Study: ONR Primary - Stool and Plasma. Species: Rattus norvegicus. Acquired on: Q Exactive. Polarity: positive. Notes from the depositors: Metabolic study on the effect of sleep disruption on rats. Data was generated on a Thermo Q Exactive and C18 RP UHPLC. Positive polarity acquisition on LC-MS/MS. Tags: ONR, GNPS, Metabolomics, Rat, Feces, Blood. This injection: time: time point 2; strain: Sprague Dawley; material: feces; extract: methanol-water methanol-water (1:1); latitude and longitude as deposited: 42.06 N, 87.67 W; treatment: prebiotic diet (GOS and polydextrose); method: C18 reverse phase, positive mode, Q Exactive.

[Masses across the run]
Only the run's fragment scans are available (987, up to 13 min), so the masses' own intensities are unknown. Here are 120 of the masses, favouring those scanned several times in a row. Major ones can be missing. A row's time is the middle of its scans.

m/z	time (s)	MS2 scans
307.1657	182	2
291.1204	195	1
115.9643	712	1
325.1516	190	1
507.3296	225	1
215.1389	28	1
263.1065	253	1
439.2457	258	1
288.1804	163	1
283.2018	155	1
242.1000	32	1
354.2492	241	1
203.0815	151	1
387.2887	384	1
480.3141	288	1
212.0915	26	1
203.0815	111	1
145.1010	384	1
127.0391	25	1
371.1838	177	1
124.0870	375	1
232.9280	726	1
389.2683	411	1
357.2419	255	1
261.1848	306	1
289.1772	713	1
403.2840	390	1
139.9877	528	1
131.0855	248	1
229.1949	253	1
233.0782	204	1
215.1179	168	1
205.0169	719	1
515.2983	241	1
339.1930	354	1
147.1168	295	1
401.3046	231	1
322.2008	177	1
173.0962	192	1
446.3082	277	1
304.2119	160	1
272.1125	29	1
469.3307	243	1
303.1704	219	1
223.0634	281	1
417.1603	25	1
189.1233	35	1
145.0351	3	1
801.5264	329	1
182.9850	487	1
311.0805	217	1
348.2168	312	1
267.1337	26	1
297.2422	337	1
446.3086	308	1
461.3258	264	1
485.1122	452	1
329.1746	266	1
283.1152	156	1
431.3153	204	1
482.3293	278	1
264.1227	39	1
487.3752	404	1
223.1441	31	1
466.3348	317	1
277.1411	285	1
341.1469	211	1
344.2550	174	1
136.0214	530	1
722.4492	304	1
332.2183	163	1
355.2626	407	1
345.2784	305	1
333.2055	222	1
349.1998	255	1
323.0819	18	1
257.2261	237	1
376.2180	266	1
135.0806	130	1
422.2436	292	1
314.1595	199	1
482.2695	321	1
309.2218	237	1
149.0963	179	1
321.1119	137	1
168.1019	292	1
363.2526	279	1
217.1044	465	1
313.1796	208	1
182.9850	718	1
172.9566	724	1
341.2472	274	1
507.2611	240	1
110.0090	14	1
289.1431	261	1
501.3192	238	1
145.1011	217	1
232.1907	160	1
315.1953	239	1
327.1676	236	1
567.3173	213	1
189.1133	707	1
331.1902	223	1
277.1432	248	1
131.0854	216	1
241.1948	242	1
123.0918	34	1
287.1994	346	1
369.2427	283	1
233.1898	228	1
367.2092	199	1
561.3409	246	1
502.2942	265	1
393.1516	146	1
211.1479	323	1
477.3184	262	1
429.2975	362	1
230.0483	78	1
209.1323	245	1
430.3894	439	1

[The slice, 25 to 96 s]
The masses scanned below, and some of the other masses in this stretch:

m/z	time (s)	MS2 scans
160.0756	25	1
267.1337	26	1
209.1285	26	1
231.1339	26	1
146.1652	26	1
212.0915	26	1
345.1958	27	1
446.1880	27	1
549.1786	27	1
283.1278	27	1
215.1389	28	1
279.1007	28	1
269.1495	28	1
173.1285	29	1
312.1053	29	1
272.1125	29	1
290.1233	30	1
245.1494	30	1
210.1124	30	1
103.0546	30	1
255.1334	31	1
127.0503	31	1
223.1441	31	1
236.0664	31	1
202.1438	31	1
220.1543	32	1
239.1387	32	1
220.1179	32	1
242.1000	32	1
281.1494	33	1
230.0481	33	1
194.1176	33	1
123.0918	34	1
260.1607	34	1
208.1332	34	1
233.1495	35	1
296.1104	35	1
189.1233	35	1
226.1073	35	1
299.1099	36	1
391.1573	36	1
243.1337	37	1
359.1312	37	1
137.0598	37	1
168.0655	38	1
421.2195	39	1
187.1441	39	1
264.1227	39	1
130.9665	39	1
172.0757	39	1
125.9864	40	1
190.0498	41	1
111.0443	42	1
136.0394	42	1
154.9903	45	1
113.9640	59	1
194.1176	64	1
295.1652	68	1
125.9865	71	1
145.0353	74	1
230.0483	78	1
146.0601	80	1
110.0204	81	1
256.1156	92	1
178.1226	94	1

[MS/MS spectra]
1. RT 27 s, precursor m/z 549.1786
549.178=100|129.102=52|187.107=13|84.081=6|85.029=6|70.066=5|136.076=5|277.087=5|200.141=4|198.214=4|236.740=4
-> Small ions: 136.076 C8H10NO+, 129.102 C6H13N2O+, 85.029 C4H5O2+, 84.081 C5H10N+, 70.066 C4H8N+. Candidate ion formulas, none certain: C19H29N6O13+ 0.24.

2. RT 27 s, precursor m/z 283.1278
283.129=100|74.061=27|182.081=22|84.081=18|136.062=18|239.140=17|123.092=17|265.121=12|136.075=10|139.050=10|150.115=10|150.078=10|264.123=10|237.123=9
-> Likely Thr-Tyr, CC(O)C(N)C(=O)NC(Cc1ccc(O)cc1)C(=O)O or a close isomer (C13H18N2O5, [M+H]+). (p = 0.72). Likely class: Carboxylic acids and derivatives.
Annotated peaks:
  m/z 74.061 C3H8NO+
  m/z 84.081 C5H10N+
  m/z 123.092 C7H11N2+
  m/z 136.075 C8H10NO+
  m/z 139.050 C6H7N2O2+
  m/z 150.115 C9H14N2+•
  m/z 182.081 C9H12NO3+
  m/z 237.123 C12H17N2O3+
  m/z 239.140 C12H19N2O3+
  m/z 283.129 C13H19N2O5+ precursor

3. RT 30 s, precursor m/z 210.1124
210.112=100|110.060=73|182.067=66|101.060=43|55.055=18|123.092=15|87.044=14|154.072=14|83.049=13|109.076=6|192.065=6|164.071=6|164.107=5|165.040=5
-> C11H16NO3+; most likely C11H15NO3 as [M+H]+. No structure assigned. (p = 0.81).
Annotated peaks:
  m/z 55.055 C4H7+
  m/z 83.049 C5H7O+
  m/z 87.044 C4H7O2+
  m/z 101.060 C5H9O2+
  m/z 110.060 C6H8NO+
  m/z 164.071 C9H10NO2+
  m/z 164.107 C10H14NO+
  m/z 210.112 C11H16NO3+ precursor

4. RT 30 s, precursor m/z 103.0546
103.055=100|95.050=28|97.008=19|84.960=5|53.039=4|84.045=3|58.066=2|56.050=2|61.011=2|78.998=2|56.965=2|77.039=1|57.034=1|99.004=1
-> Composition C8H7+; not identified further. This ion alone may not settle the call.

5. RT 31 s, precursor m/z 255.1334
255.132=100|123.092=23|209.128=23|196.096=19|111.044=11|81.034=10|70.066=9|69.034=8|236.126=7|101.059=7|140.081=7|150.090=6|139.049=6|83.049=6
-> Losses from the precursor: CH2O2 to 209.128, C5H8O4 to 123.092. Small ions: 123.092 C7H11N2+, 111.044 C6H7O2+, 101.059 C5H9O2+, 83.049 C5H7O+, 81.034 C5H5O+.

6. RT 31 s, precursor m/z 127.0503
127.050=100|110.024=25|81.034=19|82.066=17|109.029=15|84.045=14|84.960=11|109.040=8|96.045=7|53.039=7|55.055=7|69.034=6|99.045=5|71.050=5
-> C5H7N2O2+; most likely C5H6N2O2 as [M+H]+. No structure assigned.

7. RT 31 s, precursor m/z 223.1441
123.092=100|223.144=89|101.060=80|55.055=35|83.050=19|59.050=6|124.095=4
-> Ion formula probably C12H19N2O2+. (p = 0.84).
Annotated peaks:
  m/z 55.055 C4H7+
  m/z 59.050 C3H7O+
  m/z 83.050 C5H7O+
  m/z 101.060 C5H9O2+
  m/z 123.092 C7H11N2+
  m/z 223.144 C12H19N2O2+ precursor

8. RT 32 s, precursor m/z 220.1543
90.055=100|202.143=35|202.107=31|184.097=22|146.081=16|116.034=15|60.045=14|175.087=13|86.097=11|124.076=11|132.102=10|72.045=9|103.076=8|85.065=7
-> C10H22NO4+; most likely C10H21NO4 as [M+H]+. No structure assigned. (p = 0.96).
Annotated peaks:
  m/z 60.045 C2H6NO+
  m/z 72.045 C3H6NO+
  m/z 85.065 C5H9O+
  m/z 86.097 C5H12N+
  m/z 90.055 C3H8NO2+
  m/z 103.076 C5H11O2+
  m/z 116.034 C4H6NO3+
  m/z 124.076 C7H10NO+
  m/z 132.102 C6H14NO2+
  m/z 146.081 C6H12NO3+
  m/z 202.143 C10H20NO3+

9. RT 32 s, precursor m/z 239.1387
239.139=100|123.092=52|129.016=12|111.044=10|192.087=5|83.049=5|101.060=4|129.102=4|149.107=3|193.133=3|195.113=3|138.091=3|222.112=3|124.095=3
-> Composition C12H19N2O3+; not identified further. (p = 0.95).
Annotated peaks:
  m/z 83.049 C5H7O+
  m/z 101.060 C5H9O2+
  m/z 111.044 C6H7O2+
  m/z 123.092 C7H11N2+
  m/z 129.102 C6H13N2O+
  m/z 138.091 C8H12NO+
  m/z 149.107 C9H13N2+
  m/z 193.133 C11H17N2O+
  m/z 195.113 C10H15N2O2+
  m/z 222.112 C12H16NO3+
  m/z 239.139 C12H19N2O3+ precursor
Candidates for C12H18N2O3 [M+H]+, with the chance of each:
  3-[[5-(hydroxymethyl)furan-2-yl]methylamino]azepan-2-one, O=C1NCCCCC1NCc1ccc(CO)o1, p=0.24
  none of these, p=0.76

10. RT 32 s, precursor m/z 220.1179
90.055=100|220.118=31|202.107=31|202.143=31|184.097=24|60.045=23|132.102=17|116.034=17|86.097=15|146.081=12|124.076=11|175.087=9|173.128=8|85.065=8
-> Likely pantothenic acid, CC(C)(CO)C(O)C(=O)NCCC(=O)O (C9H17NO5, [M+H]+). (p = 0.83).
Annotated peaks:
  m/z 60.045 C2H6NO+
  m/z 85.065 C5H9O+
  m/z 86.097 C5H12N+
  m/z 90.055 C3H8NO2+
  m/z 116.034 C4H6NO3+ from *C(=O)NCCC(=O)O
  m/z 124.076 C7H10NO+
  m/z 132.102 C6H14NO2+
  m/z 146.081 C6H12NO3+ from *NC(=O)C(O)C(C)(C)CO
  m/z 184.097 C9H14NO3+
  m/z 202.107 C9H16NO4+
  m/z 220.118 C9H18NO5+ precursor
Candidates for C9H17NO5 [M+H]+, with the chance of each:
  pantothenic acid, CC(C)(CO)C(O)C(=O)NCCC(=O)O, p=0.83
  none of these, p=0.17

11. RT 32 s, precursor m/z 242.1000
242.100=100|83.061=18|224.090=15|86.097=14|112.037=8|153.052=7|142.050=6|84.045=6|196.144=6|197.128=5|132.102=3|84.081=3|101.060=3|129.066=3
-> Comes out with scan 10, and together they fit one molecule, C9H17NO5, as [M+H]+ there and [M+Na]+ here. Likely pantothenic acid, CC(C)(CO)C(O)C(=O)NCCC(=O)O (C9H17NO5, [M+Na]+). (p = 0.85). Likely class: Organooxygen compounds.
Annotated peaks:
  m/z 84.045 C4H6NO+
  m/z 84.081 C5H10N+
  m/z 86.097 C5H12N+
  m/z 101.060 C5H9O2+
  m/z 112.037 C3H7NNaO2+
  m/z 132.102 C6H14NO2+
  m/z 142.050 C6H8NO3+
  m/z 153.052 C6H10NaO3+
  m/z 224.090 C9H15NNaO4+
  m/z 242.100 C9H17NNaO5+ precursor
Candidates for C9H17NO5 [M+Na]+, with the chance of each:
  pantothenic acid, CC(C)(CO)C(O)C(=O)NCCC(=O)O, p=0.85
  none of these, p=0.15

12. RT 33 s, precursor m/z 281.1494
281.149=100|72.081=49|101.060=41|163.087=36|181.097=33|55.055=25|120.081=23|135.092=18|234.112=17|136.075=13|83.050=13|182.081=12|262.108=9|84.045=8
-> Composition C14H21N2O4+; not identified further. (p = 0.96). Likely class: Carboxylic acids and derivatives. A better scan would help confirm this.
Annotated peaks:
  m/z 55.055 C4H7+
  m/z 72.081 C4H10N+
  m/z 83.050 C5H7O+
  m/z 84.045 C4H6NO+
  m/z 101.060 C5H9O2+
  m/z 120.081 C8H10N+
  m/z 135.092 C8H11N2+
  m/z 136.075 C8H10NO+
  m/z 163.087 C9H11N2O+
  m/z 181.097 C9H13N2O2+
  m/z 182.081 C9H12NO3+
  m/z 234.112 C13H16NO3+
  m/z 281.149 C14H21N2O4+ precursor

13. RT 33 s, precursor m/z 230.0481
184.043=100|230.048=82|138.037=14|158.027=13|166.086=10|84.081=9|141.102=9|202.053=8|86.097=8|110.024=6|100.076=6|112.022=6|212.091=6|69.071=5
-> C9H12NO4S+; most likely C9H11NO4S as [M+H]+. No structure assigned. (p = 0.74). Likely class: Carboxylic acids and derivatives. A better scan would help confirm this.
Annotated peaks:
  m/z 69.071 C5H9+
  m/z 84.081 C5H10N+
  m/z 100.076 C5H10NO+
  m/z 110.024 C5H4NO2+
  m/z 112.022 C5H6NS+
  m/z 138.037 C7H8NS+
  m/z 158.027 C6H8NO2S+
  m/z 166.086 C9H12NO2+
  m/z 184.043 C8H10NO2S+
  m/z 202.053 C8H12NO3S+
  m/z 230.048 C9H12NO4S+ precursor
Candidates for C9H11NO4S [M+H]+, with the chance of each:
  CC1=C(C)C(=O)N(C(CS)C(=O)O)C1=O (in silico), p=0.06
  CC1=C(O)C(=O)C2(C)SCC(C(=O)O)N12, p=0.04
  none of these, p=0.90

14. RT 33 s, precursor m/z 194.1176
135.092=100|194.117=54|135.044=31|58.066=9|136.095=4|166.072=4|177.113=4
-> Ion formula probably C11H16NO2+.

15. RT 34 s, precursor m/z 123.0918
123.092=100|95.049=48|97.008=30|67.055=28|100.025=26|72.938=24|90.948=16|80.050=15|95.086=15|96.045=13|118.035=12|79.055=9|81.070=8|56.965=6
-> Ion formula probably C7H11N2+. Possibly formed in the source.

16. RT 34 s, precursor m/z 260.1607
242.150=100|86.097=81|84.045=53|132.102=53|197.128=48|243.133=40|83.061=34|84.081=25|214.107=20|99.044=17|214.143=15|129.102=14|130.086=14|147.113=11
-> C11H22N3O4+; most likely C11H21N3O4 as [M+H]+. No structure assigned. (p = 0.99).
Annotated peaks:
  m/z 83.061 C4H7N2+
  m/z 84.045 C4H6NO+
  m/z 84.081 C5H10N+
  m/z 86.097 C5H12N+
  m/z 99.044 C5H7O2+
  m/z 129.102 C6H13N2O+
  m/z 130.086 C6H12NO2+
  m/z 132.102 C6H14NO2+
  m/z 147.113 C6H15N2O2+
  m/z 197.128 C10H17N2O2+
  m/z 214.107 C10H16NO4+
  m/z 242.150 C11H20N3O3+
  m/z 243.133 C11H19N2O4+

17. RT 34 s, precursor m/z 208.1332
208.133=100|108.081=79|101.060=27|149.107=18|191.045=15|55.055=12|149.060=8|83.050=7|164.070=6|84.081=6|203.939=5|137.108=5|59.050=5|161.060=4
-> Composition C12H18NO2+; not identified further. (p = 0.99).
Annotated peaks:
  m/z 55.055 C4H7+
  m/z 59.050 C3H7O+
  m/z 83.050 C5H7O+
  m/z 84.081 C5H10N+
  m/z 101.060 C5H9O2+
  m/z 108.081 C7H10N+
  m/z 149.060 C9H9O2+
  m/z 164.070 C9H10NO2+
  m/z 208.133 C12H18NO2+ precursor

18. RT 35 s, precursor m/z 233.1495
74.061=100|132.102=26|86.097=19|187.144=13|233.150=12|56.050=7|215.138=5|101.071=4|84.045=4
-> C10H21N2O4+; most likely C10H20N2O4 as [M+H]+. No structure assigned. (p = 0.99). Likely class: Carboxylic acids and derivatives.
Annotated peaks:
  m/z 56.050 C3H6N+
  m/z 74.061 C3H8NO+
  m/z 86.097 C5H12N+
  m/z 132.102 C6H14NO2+
  m/z 187.144 C9H19N2O2+
  m/z 215.138 C10H19N2O3+
  m/z 233.150 C10H21N2O4+ precursor

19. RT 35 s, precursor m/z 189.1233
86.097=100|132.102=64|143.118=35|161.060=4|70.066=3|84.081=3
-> C8H17N2O3+; most likely C8H16N2O3 as [M+H]+. No structure assigned. (p = 0.96). Likely class: Carboxylic acids and derivatives.
Annotated peaks:
  m/z 86.097 C5H12N+
  m/z 132.102 C6H14NO2+
  m/z 143.118 C7H15N2O+
Candidates for C8H16N2O3 [M+H]+, with the chance of each:
  Gly-Ile, CCC(C)C(NC(=O)CN)C(=O)O, p=0.15
  Gly-Leu, CC(C)CC(NC(=O)CN)C(=O)O, p=0.12
  none of these, p=0.73

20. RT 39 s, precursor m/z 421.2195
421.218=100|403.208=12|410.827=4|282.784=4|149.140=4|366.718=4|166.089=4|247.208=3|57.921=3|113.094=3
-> Ion formula probably C21H34NaO7+.

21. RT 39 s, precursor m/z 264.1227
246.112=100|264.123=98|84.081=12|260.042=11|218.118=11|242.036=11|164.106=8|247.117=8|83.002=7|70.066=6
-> C14H18NO4+; most likely C14H17NO4 as [M+H]+. No structure assigned. (p = 0.79).
Annotated peaks:
  m/z 70.066 C4H8N+
  m/z 84.081 C5H10N+
  m/z 164.106 C10H14NO+
  m/z 218.118 C13H16NO2+
  m/z 246.112 C14H16NO3+
  m/z 264.123 C14H18NO4+ precursor

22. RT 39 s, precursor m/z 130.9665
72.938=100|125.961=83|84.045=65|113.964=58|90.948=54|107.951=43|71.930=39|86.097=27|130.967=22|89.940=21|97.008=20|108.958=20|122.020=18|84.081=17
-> Likely inorganic or metal-containing ion. (p = 0.80)

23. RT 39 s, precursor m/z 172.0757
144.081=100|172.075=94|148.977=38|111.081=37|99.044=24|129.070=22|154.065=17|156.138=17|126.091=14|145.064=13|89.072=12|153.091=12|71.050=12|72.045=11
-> Composition C11H10NO+; not identified further.

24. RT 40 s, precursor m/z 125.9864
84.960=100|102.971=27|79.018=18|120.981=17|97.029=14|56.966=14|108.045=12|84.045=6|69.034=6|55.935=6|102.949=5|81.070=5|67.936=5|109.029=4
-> Reads as calcium adduct ion (CaC3H4NO2+). (p = 0.65)

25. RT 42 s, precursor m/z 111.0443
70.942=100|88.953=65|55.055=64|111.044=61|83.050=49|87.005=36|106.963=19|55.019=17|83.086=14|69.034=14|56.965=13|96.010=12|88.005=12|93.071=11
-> C6H7O2+; most likely C6H6O2 as [M+H]+. No structure assigned.

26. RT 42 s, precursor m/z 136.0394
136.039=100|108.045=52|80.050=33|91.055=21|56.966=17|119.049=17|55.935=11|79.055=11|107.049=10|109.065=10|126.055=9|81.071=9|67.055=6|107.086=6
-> Likely 5-Aminosalicylic acid, Nc1ccc(O)c(C(=O)O)c1 (C7H7NO3, [M+H-H2O]+).

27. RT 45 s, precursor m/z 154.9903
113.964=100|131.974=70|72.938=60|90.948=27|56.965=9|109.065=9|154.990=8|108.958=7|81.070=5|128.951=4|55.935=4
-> Likely inorganic or metal-containing ion. (p = 0.80)

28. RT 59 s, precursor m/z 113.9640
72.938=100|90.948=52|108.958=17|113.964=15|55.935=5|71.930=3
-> Reads as iron adduct ion (FeC2H4NO+). (p = 0.97)

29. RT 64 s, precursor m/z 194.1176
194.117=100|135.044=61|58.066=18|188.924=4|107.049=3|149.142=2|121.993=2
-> Tentatively (4-carboxyphenyl)methyl-trimethylazanium, C[N+](C)(C)Cc1ccc(C(=O)O)cc1 (C11H16NO2, [M]+). (p = 0.57).
Annotated peaks:
  m/z 58.066 C3H8N+
  m/z 107.049 C7H7O+
  m/z 135.044 C8H7O2+
  m/z 194.117 C11H16NO2+ precursor
Candidates for C11H16NO2 [M]+, with the chance of each:
  (4-carboxyphenyl)methyl-trimethylazanium, C[N+](C)(C)Cc1ccc(C(=O)O)cc1, p=0.57
  (3-carboxyphenyl)methyl-trimethylazanium, C[N+](C)(C)Cc1cccc(C(=O)O)c1, p=0.06
  none of these, p=0.37

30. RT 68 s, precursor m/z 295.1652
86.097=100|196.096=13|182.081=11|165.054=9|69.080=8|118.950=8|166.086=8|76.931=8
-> [M+H]+ of C15H22N2O4; a weak lead is H-Leu-Tyr-OH, CC(C)CC(N)C(=O)NC(Cc1ccc(O)cc1)C(=O)O or something close to it. (p = 0.62).
Annotated peaks:
  m/z 86.097 C5H12N+
  m/z 165.054 C9H9O3+
  m/z 166.086 C9H12NO2+
  m/z 182.081 C9H12NO3+
  m/z 196.096 C10H14NO3+

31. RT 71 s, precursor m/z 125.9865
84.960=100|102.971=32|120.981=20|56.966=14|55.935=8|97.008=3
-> Reads as calcium adduct ion (CaC3H4NO2+). (p = 0.65)

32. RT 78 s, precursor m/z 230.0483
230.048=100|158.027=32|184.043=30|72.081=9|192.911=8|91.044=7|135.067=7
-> Ion formula probably C9H12NO4S+. (p = 0.65).
Annotated peaks:
  m/z 158.027 C6H8NO2S+
  m/z 184.043 C8H10NO2S+
  m/z 230.048 C9H12NO4S+ precursor
Candidates for C9H11NO4S [M+H]+, with the chance of each:
  COC1C(=O)N2C(C(=O)O)=C(C)CSC12, p=0.17
  2-[(4-methylphenyl)sulfonylamino]acetic acid, Cc1ccc(S(=O)(=O)NCC(=O)O)cc1, p=0.04
  none of these, p=0.79

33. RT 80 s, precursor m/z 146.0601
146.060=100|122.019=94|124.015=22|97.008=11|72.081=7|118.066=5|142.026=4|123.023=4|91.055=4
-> Composition C9H8NO+; not identified further. Much of the strong signal is not assigned to this ion.

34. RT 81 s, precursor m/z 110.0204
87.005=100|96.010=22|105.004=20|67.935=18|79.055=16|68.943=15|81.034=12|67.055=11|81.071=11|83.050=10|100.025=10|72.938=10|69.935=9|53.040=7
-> Likely inorganic or metal-containing ion. A better scan would help confirm this. (p = 0.90)

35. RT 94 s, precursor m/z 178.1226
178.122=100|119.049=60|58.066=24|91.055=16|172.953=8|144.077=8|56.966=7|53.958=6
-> Composition C11H16NO+; not identified further. (p = 1.00).
Annotated peaks:
  m/z 58.066 C3H8N+
  m/z 91.055 C7H7+
  m/z 119.049 C8H7O+
  m/z 178.122 C11H16NO+ precursor
Candidates for C11H16NO [M]+, with the chance of each:
  (3-formylphenyl)methyl-trimethylazanium, C[N+](C)(C)Cc1cccc(C=O)c1, p=0.34
  (2-formylphenyl)methyl-trimethylazanium, C[N+](C)(C)Cc1ccccc1C=O, p=0.27
  trimethyl(phenacyl)azanium, C[N+](C)(C)CC(=O)c1ccccc1, p=0.16
  (4-formylphenyl)methyl-trimethylazanium, C[N+](C)(C)Cc1ccc(C=O)cc1, p=0.04
  none of these, p=0.19

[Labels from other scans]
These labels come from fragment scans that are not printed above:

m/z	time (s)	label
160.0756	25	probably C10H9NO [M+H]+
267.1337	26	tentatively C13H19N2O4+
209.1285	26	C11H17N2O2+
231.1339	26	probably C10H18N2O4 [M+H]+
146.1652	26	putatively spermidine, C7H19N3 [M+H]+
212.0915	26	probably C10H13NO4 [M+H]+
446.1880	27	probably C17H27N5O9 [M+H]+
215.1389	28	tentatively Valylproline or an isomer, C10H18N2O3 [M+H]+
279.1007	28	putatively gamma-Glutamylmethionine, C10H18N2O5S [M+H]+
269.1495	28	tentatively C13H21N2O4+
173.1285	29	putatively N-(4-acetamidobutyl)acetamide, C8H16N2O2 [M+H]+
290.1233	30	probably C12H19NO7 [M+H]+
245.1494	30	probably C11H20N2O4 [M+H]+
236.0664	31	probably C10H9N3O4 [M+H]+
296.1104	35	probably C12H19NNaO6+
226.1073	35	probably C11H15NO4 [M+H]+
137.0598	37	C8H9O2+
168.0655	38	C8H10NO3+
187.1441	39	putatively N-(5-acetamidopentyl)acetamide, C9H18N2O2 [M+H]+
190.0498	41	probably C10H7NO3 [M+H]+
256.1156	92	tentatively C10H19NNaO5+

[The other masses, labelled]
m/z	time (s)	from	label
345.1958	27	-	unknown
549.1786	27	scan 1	unknown
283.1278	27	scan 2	likely Thr-Tyr or an isomer, C13H18N2O5 [M+H]+
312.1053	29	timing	probably [M+Na]+ of the molecule that gives 290.1233 (C12H19NO7)
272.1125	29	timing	probably [M+H-H2O]+ of the molecule that gives 290.1233 (C12H19NO7)
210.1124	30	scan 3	probably C11H15NO3 [M+H]+
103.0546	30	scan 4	probably C8H7+
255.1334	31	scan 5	unknown
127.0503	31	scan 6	probably C5H6N2O2 [M+H]+
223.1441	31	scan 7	tentatively C12H19N2O2+
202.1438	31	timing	probably [M+H-H2O]+ of the molecule that gives 220.1543 (C10H21NO4)
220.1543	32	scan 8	probably C10H21NO4 [M+H]+
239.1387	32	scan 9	C12H19N2O3+
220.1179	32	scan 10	likely pantothenic acid, C9H17NO5 [M+H]+
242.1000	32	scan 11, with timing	probably [M+Na]+ of the molecule that gives 220.1179 (likely pantothenic acid)
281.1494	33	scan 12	probably C14H21N2O4+
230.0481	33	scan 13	probably C9H11NO4S [M+H]+
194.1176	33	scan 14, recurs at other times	tentatively C11H16NO2+ (perhaps background, or a peak's tail)
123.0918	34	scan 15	tentatively C7H11N2+
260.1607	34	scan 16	probably C11H21N3O4 [M+H]+
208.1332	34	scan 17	C12H18NO2+
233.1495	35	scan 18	probably C10H20N2O4 [M+H]+
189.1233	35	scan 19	probably C8H16N2O3 [M+H]+
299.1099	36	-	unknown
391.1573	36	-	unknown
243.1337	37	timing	probably [M+H-NH3]+ of the molecule that gives 260.1607 (C11H21N3O4)
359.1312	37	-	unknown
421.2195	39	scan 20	tentatively C21H34NaO7+
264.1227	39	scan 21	probably C14H17NO4 [M+H]+
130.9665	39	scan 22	probably an inorganic or metal-containing ion
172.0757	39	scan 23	probably C11H10NO+
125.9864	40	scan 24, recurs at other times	probably a calcium adduct ion (perhaps background, or a peak's tail)
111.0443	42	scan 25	probably C6H6O2 [M+H]+
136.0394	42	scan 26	likely 5-Aminosalicylic acid, C7H7NO3 [M+H-H2O]+
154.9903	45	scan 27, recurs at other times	probably an inorganic or metal-containing ion (perhaps background, or a peak's tail)
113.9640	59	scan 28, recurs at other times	probably an iron adduct ion (perhaps background, or a peak's tail)
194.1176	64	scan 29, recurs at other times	tentatively (4-carboxyphenyl)methyl-trimethylazanium, C11H16NO2 [M]+, usually a lab contaminant (perhaps background, or a peak's tail)
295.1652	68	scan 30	tentatively H-Leu-Tyr-OH or an isomer, C15H22N2O4 [M+H]+
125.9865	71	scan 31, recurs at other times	probably a calcium adduct ion (perhaps background, or a peak's tail)
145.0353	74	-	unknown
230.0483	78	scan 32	tentatively C9H12NO4S+
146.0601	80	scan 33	probably C9H8NO+ (the spectrum may be mixed)
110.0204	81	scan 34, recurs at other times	probably an inorganic or metal-containing ion (perhaps background, or a peak's tail)
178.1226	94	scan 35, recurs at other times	C11H16NO+ (perhaps background, or a peak's tail)

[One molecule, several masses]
- At 30 s, 3 masses probably come from one molecule, C12H19NO7: 290.1233 [M+H]+, 312.1053 [M+Na]+ and 272.1125 [M+H-H2O]+.
- At 32 s, 2 masses probably come from one molecule, C10H21NO4: 220.1543 [M+H]+ and 202.1438 [M+H-H2O]+.
- At 32 s, 2 masses probably come from one molecule, likely pantothenic acid (C9H17NO5): 220.1179 [M+H]+ and 242.1000 [M+Na]+.
- At 34 s, 2 masses probably come from one molecule, C11H21N3O4: 260.1607 [M+H]+ and 243.1337 [M+H-NH3]+.